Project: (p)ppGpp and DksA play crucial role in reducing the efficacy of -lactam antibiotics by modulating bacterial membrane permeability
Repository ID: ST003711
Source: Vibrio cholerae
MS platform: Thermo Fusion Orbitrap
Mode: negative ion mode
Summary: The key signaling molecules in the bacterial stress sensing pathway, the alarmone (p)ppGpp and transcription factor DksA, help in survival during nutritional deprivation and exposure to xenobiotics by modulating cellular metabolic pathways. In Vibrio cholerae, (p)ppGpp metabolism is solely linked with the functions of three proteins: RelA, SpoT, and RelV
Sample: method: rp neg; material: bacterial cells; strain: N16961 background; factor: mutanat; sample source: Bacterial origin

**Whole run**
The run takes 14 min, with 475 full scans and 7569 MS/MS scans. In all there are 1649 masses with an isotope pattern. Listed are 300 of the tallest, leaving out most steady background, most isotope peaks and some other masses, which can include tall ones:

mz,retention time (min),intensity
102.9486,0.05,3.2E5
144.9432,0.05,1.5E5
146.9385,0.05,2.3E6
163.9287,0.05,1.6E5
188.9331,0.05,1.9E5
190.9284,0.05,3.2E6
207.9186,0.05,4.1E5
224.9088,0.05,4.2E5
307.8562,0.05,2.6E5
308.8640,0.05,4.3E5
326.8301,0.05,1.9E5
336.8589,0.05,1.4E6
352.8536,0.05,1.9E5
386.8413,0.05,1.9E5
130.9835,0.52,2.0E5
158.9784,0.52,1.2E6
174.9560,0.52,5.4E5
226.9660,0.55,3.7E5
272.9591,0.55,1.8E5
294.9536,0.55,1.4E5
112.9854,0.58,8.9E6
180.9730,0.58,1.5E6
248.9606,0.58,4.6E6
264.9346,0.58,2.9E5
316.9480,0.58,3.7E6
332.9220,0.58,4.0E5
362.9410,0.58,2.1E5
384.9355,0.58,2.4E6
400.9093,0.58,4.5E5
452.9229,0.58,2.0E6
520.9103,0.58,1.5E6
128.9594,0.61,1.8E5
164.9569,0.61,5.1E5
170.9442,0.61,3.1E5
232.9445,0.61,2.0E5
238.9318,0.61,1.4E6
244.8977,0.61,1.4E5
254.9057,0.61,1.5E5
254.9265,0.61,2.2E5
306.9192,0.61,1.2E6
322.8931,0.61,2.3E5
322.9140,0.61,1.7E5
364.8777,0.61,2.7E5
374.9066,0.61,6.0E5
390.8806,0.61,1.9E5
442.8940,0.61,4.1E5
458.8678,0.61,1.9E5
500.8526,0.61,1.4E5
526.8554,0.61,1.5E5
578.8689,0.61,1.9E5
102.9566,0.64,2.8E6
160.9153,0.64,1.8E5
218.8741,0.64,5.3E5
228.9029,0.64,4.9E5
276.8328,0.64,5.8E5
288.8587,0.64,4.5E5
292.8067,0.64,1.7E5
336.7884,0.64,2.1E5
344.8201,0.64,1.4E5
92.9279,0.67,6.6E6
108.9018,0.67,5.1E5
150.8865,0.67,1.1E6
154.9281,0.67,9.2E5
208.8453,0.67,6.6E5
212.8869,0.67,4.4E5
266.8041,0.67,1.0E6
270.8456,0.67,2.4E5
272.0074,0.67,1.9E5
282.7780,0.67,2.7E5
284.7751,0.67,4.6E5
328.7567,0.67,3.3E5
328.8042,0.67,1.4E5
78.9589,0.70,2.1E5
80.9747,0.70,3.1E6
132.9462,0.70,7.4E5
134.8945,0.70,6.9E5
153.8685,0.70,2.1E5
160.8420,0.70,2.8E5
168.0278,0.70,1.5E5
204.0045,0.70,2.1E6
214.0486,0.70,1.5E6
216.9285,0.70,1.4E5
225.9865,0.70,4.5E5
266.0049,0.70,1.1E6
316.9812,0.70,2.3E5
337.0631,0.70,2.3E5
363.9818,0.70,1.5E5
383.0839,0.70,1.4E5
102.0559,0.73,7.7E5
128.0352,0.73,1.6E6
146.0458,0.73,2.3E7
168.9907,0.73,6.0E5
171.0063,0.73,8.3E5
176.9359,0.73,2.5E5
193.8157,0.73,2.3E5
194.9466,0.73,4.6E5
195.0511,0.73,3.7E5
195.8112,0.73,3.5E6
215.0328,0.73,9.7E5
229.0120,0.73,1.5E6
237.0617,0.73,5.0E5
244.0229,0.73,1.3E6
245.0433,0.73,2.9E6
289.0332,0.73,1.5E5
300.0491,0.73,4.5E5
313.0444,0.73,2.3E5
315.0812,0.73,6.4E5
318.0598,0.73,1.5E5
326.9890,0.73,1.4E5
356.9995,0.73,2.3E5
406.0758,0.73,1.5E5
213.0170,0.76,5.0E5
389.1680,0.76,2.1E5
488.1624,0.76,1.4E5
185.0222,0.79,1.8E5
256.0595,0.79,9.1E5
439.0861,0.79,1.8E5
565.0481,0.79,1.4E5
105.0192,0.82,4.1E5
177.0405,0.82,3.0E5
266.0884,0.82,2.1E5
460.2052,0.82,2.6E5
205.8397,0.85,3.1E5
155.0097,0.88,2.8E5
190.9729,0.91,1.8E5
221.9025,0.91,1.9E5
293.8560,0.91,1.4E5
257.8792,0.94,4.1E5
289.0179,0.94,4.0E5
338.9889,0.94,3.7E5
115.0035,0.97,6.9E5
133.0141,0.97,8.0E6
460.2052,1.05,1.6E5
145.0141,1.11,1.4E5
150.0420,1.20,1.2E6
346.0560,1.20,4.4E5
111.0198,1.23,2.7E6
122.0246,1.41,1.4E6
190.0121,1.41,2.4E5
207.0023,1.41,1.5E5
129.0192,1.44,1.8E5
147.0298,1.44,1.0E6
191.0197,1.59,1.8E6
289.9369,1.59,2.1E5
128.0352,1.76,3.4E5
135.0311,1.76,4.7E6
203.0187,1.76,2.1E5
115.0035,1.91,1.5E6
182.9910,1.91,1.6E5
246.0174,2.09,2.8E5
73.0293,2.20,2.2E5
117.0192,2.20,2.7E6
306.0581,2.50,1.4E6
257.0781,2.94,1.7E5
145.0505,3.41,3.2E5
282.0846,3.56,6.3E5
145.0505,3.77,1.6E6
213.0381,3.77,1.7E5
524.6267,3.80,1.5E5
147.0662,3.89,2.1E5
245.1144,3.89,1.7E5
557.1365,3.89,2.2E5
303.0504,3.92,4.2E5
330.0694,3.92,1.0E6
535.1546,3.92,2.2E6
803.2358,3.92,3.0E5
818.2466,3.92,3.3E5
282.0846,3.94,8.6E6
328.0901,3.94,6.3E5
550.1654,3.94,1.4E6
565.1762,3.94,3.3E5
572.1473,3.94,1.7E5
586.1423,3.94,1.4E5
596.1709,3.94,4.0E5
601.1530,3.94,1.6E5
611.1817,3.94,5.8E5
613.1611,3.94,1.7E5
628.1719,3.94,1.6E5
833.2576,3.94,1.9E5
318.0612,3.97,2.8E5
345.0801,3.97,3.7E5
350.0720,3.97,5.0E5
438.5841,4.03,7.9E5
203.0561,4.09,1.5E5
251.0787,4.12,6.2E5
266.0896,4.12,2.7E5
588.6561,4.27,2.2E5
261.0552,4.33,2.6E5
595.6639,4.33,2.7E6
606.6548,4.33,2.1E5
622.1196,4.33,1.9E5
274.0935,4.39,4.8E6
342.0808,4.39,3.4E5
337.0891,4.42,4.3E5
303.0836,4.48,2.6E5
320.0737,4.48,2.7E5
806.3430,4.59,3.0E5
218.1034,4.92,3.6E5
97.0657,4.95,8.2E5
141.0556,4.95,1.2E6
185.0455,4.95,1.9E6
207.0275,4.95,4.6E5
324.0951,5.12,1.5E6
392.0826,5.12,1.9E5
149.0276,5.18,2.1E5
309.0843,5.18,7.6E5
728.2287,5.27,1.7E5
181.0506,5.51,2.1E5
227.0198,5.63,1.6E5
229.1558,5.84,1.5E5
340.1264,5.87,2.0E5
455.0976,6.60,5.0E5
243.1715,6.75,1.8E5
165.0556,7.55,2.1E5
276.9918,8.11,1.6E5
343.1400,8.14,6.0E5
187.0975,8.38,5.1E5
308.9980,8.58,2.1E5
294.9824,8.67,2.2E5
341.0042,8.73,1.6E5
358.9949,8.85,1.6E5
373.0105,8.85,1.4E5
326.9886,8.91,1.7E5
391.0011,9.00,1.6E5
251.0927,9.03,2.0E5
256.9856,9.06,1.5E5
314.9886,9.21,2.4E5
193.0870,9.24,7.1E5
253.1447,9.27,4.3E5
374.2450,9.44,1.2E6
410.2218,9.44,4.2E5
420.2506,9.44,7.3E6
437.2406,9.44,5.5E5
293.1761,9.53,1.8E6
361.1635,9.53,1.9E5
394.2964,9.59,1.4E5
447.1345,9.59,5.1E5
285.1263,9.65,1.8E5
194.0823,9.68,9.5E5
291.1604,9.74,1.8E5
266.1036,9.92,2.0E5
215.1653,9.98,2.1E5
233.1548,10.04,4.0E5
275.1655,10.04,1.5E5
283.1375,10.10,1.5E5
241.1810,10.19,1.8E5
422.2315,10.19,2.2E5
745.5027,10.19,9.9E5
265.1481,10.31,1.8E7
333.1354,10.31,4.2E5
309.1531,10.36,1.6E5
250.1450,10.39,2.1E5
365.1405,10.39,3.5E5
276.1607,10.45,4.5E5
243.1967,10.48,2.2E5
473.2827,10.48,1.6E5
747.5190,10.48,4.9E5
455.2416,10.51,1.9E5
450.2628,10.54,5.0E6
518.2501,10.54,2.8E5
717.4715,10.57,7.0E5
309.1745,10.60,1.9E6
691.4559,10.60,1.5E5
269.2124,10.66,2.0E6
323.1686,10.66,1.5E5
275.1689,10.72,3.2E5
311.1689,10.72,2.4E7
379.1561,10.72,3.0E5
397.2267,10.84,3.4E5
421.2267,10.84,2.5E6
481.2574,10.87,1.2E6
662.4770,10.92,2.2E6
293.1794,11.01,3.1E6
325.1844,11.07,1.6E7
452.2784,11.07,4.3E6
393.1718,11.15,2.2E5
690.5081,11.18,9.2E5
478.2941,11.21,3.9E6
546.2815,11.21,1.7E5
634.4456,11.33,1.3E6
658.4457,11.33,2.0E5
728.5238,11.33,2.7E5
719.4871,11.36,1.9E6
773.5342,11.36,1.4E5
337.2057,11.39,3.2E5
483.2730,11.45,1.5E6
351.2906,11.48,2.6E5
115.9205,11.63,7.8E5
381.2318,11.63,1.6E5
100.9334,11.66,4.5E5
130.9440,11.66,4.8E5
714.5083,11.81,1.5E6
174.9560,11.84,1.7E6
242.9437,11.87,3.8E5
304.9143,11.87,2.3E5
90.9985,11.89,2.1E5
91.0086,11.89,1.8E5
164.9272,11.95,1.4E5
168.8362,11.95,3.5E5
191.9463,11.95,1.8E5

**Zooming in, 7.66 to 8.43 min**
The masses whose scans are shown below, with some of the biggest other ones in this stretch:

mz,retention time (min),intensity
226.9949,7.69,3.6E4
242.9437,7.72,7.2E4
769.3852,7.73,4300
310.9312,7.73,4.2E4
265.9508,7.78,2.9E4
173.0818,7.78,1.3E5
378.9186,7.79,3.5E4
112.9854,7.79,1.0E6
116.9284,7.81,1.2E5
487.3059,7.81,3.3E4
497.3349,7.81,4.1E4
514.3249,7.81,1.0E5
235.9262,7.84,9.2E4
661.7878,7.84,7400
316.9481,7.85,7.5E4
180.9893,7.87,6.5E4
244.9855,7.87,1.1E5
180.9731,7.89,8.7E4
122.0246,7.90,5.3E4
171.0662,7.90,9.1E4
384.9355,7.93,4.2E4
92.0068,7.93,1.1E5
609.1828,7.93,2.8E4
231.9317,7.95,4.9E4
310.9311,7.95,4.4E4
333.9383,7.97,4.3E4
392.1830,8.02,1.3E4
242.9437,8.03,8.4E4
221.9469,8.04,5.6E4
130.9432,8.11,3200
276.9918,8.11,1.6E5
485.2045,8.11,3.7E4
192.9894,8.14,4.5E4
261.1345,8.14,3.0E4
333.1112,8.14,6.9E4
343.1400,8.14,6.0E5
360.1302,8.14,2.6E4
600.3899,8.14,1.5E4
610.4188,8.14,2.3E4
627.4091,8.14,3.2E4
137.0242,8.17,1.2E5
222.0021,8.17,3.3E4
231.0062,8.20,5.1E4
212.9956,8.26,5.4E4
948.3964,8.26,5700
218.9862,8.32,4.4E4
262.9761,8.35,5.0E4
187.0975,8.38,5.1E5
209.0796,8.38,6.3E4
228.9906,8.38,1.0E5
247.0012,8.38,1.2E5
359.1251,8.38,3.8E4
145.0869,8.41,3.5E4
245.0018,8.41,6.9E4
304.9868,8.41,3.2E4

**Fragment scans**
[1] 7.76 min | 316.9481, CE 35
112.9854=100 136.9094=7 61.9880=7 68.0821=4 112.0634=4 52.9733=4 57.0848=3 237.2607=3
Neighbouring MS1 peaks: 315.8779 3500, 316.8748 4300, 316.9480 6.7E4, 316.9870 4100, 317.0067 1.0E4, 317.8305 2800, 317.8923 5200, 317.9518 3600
Likely inorganic or metal-containing ion. (p = 0.80)

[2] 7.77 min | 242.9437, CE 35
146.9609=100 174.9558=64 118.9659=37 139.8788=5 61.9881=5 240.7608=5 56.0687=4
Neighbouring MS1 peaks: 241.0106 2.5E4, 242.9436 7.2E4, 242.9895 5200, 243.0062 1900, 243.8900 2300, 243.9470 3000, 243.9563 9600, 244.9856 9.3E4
Likely inorganic or metal-containing ion. This scan alone may not settle the call. (p = 0.78)

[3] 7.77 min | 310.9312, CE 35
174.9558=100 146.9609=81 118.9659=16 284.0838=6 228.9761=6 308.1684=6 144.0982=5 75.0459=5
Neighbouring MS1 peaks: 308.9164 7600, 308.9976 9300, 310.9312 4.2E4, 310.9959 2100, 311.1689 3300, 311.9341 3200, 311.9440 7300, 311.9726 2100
Likely inorganic or metal-containing ion. (p = 0.80)

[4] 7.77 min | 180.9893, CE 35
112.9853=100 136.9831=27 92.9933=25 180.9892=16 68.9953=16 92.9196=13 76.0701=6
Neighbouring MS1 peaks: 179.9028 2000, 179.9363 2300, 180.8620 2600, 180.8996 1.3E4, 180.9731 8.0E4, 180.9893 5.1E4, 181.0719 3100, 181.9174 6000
Likely inorganic or metal-containing ion. (p = 0.80) The spectrum may be mixed.

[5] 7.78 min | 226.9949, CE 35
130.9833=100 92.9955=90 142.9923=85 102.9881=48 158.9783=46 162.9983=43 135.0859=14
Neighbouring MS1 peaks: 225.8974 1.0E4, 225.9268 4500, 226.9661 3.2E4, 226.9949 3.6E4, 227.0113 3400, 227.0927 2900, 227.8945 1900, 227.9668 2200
Ion formula C5H2F7O2-; adduct and structure open. (p = 0.99) The spectrum may be mixed.

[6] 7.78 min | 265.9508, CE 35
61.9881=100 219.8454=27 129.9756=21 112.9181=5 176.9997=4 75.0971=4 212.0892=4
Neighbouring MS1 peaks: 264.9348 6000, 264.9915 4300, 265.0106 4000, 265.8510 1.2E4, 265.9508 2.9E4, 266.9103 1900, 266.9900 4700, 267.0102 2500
Likely salt cluster ion: C3H3NO9Na3-. (p = 0.97)

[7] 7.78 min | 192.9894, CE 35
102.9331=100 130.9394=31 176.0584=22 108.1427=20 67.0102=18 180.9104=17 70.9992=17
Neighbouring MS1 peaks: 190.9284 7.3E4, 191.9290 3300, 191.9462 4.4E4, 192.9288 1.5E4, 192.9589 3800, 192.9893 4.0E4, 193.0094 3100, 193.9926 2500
Likely inorganic or metal-containing ion. This scan alone may not settle the call. (p = 0.78)

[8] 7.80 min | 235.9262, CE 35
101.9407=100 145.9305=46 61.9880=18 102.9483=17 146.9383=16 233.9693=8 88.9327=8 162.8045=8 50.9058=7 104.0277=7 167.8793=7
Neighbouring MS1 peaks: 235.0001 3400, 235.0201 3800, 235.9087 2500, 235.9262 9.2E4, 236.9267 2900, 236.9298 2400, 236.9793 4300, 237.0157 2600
Likely inorganic or metal-containing ion. (p = 0.80)

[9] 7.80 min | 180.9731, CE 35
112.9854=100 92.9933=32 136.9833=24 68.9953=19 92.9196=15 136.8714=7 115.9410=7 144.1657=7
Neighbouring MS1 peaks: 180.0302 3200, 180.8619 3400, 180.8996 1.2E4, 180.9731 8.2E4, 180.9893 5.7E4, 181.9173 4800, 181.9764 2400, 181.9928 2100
Neutral losses: CO2 to 136.9833. Likely Trifluoroacetic acid, O=C(O)C(F)(F)F (C2HF3O2, [M-H+HCOONa]-). This ion alone may not settle the call. (p = 0.75)

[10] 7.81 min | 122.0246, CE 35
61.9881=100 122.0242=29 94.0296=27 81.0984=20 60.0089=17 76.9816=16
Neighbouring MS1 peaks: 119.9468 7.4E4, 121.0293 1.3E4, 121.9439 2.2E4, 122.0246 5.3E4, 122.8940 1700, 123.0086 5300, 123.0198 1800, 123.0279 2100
Neutral losses: CO to 94.0296. Best ion formula, uncertain: C6H4NO2-. This scan alone may not settle the call. Much of the strong signal is not assigned to this ion.

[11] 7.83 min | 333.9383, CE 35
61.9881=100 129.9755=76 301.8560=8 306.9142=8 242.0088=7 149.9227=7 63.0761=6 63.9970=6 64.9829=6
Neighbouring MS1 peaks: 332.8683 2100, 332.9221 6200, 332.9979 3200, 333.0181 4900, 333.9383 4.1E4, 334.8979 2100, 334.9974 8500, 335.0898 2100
Likely salt cluster ion: C4NO7F6Na2-. This scan alone may not settle the call. (p = 0.95)

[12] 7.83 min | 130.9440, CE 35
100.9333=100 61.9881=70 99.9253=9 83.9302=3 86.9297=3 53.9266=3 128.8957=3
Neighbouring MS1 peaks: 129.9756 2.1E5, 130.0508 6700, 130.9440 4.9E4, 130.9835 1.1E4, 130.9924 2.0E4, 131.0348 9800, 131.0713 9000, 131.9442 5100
Likely inorganic or metal-containing ion. (p = 0.80) The spectrum may be mixed.

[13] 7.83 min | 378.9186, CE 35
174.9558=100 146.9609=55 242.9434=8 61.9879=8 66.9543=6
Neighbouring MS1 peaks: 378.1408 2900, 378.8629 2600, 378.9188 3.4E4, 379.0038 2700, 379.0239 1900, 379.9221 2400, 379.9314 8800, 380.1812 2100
Likely inorganic or metal-containing ion. (p = 0.80)

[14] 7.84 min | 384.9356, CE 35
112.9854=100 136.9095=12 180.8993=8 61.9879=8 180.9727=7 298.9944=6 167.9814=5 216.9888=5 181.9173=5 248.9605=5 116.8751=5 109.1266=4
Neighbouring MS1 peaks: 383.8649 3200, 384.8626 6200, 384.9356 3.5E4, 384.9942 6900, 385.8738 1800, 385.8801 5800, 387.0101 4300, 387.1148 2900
Likely salt cluster ion: C6O6F9Na2-. (p = 0.94)

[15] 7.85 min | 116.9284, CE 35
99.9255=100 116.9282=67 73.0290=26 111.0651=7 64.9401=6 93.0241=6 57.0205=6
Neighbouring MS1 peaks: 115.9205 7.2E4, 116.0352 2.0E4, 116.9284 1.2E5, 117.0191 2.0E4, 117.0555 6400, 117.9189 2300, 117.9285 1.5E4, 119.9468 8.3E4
Likely inorganic or metal-containing ion. This scan alone may not settle the call. (p = 0.78)

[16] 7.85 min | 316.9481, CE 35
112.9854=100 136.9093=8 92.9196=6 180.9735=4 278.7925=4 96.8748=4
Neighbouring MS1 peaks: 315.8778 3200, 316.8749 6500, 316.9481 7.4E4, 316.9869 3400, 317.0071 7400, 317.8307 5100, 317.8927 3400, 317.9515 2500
Likely inorganic or metal-containing ion. (p = 0.80)

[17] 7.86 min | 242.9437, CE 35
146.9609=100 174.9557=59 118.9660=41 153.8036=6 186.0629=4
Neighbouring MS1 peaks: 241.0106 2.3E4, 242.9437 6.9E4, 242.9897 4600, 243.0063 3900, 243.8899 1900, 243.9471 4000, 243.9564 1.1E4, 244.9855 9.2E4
Likely inorganic or metal-containing ion. This scan alone may not settle the call. (p = 0.78)

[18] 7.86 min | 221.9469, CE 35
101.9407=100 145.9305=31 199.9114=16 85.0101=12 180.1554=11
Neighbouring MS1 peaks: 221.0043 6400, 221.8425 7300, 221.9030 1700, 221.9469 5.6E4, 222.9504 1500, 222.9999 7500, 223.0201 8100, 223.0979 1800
Likely inorganic or metal-containing ion. (p = 0.65)

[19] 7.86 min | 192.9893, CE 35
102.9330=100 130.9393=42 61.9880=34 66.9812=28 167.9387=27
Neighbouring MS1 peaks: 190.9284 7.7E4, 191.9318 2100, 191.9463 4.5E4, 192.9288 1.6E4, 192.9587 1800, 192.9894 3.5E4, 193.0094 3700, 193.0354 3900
Likely inorganic or metal-containing ion. (p = 0.65)

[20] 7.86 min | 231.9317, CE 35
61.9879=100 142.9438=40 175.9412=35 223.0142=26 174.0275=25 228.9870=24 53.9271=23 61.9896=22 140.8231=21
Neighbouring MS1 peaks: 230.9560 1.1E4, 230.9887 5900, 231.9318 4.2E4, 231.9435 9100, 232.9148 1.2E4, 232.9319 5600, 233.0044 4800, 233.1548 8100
Likely inorganic or metal-containing ion. (p = 0.65)

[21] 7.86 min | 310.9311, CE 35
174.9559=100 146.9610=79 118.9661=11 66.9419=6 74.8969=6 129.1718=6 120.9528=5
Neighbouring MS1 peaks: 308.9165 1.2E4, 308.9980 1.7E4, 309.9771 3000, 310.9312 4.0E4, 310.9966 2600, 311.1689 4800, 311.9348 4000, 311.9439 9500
Likely inorganic or metal-containing ion. (p = 0.80)

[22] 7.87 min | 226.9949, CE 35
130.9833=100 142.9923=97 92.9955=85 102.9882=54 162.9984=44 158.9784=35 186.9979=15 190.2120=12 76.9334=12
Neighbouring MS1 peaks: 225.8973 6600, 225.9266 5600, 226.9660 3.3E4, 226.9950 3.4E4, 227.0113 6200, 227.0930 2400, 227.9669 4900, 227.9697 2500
Ion formula C5H2F7O2-; adduct and structure open. Much of the strong signal is not assigned to this ion. The spectrum may be mixed.

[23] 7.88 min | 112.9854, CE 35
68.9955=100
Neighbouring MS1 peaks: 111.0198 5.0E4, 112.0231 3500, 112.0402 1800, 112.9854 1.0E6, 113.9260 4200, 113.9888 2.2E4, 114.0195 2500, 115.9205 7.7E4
Neutral losses: CO2 to 68.9955. [M-H]- of C2HF3O2; best candidate, uncertain: Trifluoroacetic acid, O=C(O)C(F)(F)F. (p = 0.51).
Candidates for C2HF3O2 [M-H]-, with the chance of each: Trifluoroacetic acid, O=C(O)C(F)(F)F (0.51); something else (0.49)

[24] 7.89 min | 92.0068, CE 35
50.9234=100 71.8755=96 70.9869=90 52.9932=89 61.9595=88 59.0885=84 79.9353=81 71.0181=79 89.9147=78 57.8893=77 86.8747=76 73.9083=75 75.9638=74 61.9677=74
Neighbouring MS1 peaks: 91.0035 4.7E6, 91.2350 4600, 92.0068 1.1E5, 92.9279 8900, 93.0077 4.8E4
Likely inorganic or metal-containing ion. (p = 0.65)

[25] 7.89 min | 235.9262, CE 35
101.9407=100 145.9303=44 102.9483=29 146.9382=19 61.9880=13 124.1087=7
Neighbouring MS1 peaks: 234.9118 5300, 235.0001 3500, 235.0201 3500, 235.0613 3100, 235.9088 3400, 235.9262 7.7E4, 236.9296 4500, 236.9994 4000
Likely inorganic or metal-containing ion. (p = 0.80)

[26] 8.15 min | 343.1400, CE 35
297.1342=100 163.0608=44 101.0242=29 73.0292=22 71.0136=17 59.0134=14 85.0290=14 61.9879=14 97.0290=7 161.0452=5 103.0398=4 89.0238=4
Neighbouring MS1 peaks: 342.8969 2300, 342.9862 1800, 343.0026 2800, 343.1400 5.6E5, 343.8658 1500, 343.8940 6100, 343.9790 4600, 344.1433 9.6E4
Ion formula C16H23O8-; adduct and structure open. (p = 1.00)

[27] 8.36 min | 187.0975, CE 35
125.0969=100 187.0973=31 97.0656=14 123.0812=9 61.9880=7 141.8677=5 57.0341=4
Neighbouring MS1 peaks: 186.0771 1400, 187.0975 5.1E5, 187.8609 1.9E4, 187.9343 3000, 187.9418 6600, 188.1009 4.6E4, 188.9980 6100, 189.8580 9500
Level 2: Azelaic acid | C9H16O4 | [M-H]- | O=C(O)CCCCCCCC(=O)O

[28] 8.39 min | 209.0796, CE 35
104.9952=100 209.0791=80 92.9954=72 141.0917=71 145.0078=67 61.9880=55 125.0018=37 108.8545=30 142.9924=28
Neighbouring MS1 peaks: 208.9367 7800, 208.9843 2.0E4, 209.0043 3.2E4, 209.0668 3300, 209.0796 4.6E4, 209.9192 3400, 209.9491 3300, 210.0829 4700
Appears at about the same time as scan 27, and the two masses fit one molecule, C9H16O4, as [M-H]- there and [M+Na-2H]- here. That would make the ion C9H14NaO4-.

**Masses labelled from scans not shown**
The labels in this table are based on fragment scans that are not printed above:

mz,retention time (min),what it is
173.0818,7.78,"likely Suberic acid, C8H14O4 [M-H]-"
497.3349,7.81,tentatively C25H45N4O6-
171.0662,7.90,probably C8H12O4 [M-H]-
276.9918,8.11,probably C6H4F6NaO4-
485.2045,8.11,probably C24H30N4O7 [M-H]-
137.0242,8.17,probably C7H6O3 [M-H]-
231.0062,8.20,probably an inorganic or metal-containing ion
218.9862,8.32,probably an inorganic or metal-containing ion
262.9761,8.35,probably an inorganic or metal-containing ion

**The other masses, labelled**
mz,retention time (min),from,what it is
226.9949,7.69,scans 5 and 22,C5H2F7O2- (the spectrum may be mixed)
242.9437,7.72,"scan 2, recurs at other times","probably an inorganic or metal-containing ion (perhaps background, or a peak's tail)"
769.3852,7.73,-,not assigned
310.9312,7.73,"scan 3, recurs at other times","probably an inorganic or metal-containing ion (perhaps background, or a peak's tail)"
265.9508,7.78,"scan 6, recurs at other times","probably a salt cluster ion (perhaps background, or a peak's tail)"
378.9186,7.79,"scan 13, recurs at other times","probably an inorganic or metal-containing ion (perhaps background, or a peak's tail)"
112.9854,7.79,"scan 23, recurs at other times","tentatively Trifluoroacetic acid, C2HF3O2 [M-H]-, usually a lab contaminant (perhaps background, or a peak's tail)"
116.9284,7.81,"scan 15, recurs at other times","probably an inorganic or metal-containing ion (perhaps background, or a peak's tail)"
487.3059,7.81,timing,probably [M+Cl]- of the molecule that gives 497.3349 (tentatively C24H44N4O4)
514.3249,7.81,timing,probably [M+NO3]- of the molecule that gives 497.3349 (tentatively C24H44N4O4)
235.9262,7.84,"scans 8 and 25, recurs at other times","probably an inorganic or metal-containing ion (perhaps background, or a peak's tail)"
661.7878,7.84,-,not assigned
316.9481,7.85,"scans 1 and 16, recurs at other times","probably an inorganic or metal-containing ion (perhaps background, or a peak's tail)"
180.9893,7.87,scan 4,probably an inorganic or metal-containing ion
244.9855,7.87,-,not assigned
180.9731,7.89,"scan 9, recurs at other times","likely Trifluoroacetic acid, C2HF3O2 [M-H+HCOONa]-, usually a lab contaminant (perhaps background, or a peak's tail)"
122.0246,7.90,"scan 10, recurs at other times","tentatively C6H4NO2- (the spectrum may be mixed) (perhaps background, or a peak's tail)"
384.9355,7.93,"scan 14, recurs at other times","probably a salt cluster ion (perhaps background, or a peak's tail)"
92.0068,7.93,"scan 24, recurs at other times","probably an inorganic or metal-containing ion (perhaps background, or a peak's tail)"
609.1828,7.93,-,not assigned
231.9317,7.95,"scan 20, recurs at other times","probably an inorganic or metal-containing ion (perhaps background, or a peak's tail)"
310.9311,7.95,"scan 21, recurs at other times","probably an inorganic or metal-containing ion (perhaps background, or a peak's tail)"
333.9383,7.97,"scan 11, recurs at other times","probably a salt cluster ion (perhaps background, or a peak's tail)"
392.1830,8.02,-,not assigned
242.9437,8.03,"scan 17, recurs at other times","probably an inorganic or metal-containing ion (perhaps background, or a peak's tail)"
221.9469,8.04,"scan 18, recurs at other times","probably an inorganic or metal-containing ion (perhaps background, or a peak's tail)"
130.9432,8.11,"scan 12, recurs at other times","probably an inorganic or metal-containing ion (perhaps background, or a peak's tail)"
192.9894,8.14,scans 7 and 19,probably an inorganic or metal-containing ion
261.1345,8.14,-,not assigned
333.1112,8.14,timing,probably [M+Cl]- of the molecule that gives 343.1400 (C15H22O6)
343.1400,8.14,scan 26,"C16H23O8-, which with 333.1112 and 360.1302 fits [M+HCOO]- of C15H22O6"
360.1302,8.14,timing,probably [M+NO3]- of the molecule that gives 343.1400 (C15H22O6)
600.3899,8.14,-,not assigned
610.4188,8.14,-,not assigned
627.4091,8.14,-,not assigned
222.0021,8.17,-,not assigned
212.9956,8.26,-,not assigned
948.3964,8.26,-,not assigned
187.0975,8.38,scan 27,"putatively Azelaic acid, C9H16O4 [M-H]-"
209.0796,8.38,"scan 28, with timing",probably [M+Na-2H]- of the molecule that gives 187.0975 (putatively Azelaic acid)
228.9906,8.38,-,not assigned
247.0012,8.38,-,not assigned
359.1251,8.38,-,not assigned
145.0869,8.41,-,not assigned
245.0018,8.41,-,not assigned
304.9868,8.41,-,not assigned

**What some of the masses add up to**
- At 7.81 min, 3 masses probably come from one molecule, C24H44N4O4: 497.3349 [M+HCOO]-, 487.3059 [M+Cl]- and 514.3249 [M+NO3]-.
- At 8.14 min, 3 masses probably come from one molecule, C15H22O6: 343.1400 [M+HCOO]-, 333.1112 [M+Cl]- and 360.1302 [M+NO3]-.
- At 8.38 min, 2 masses probably come from one molecule, putatively Azelaic acid (C9H16O4): 187.0975 [M-H]- and 209.0796 [M+Na-2H]-.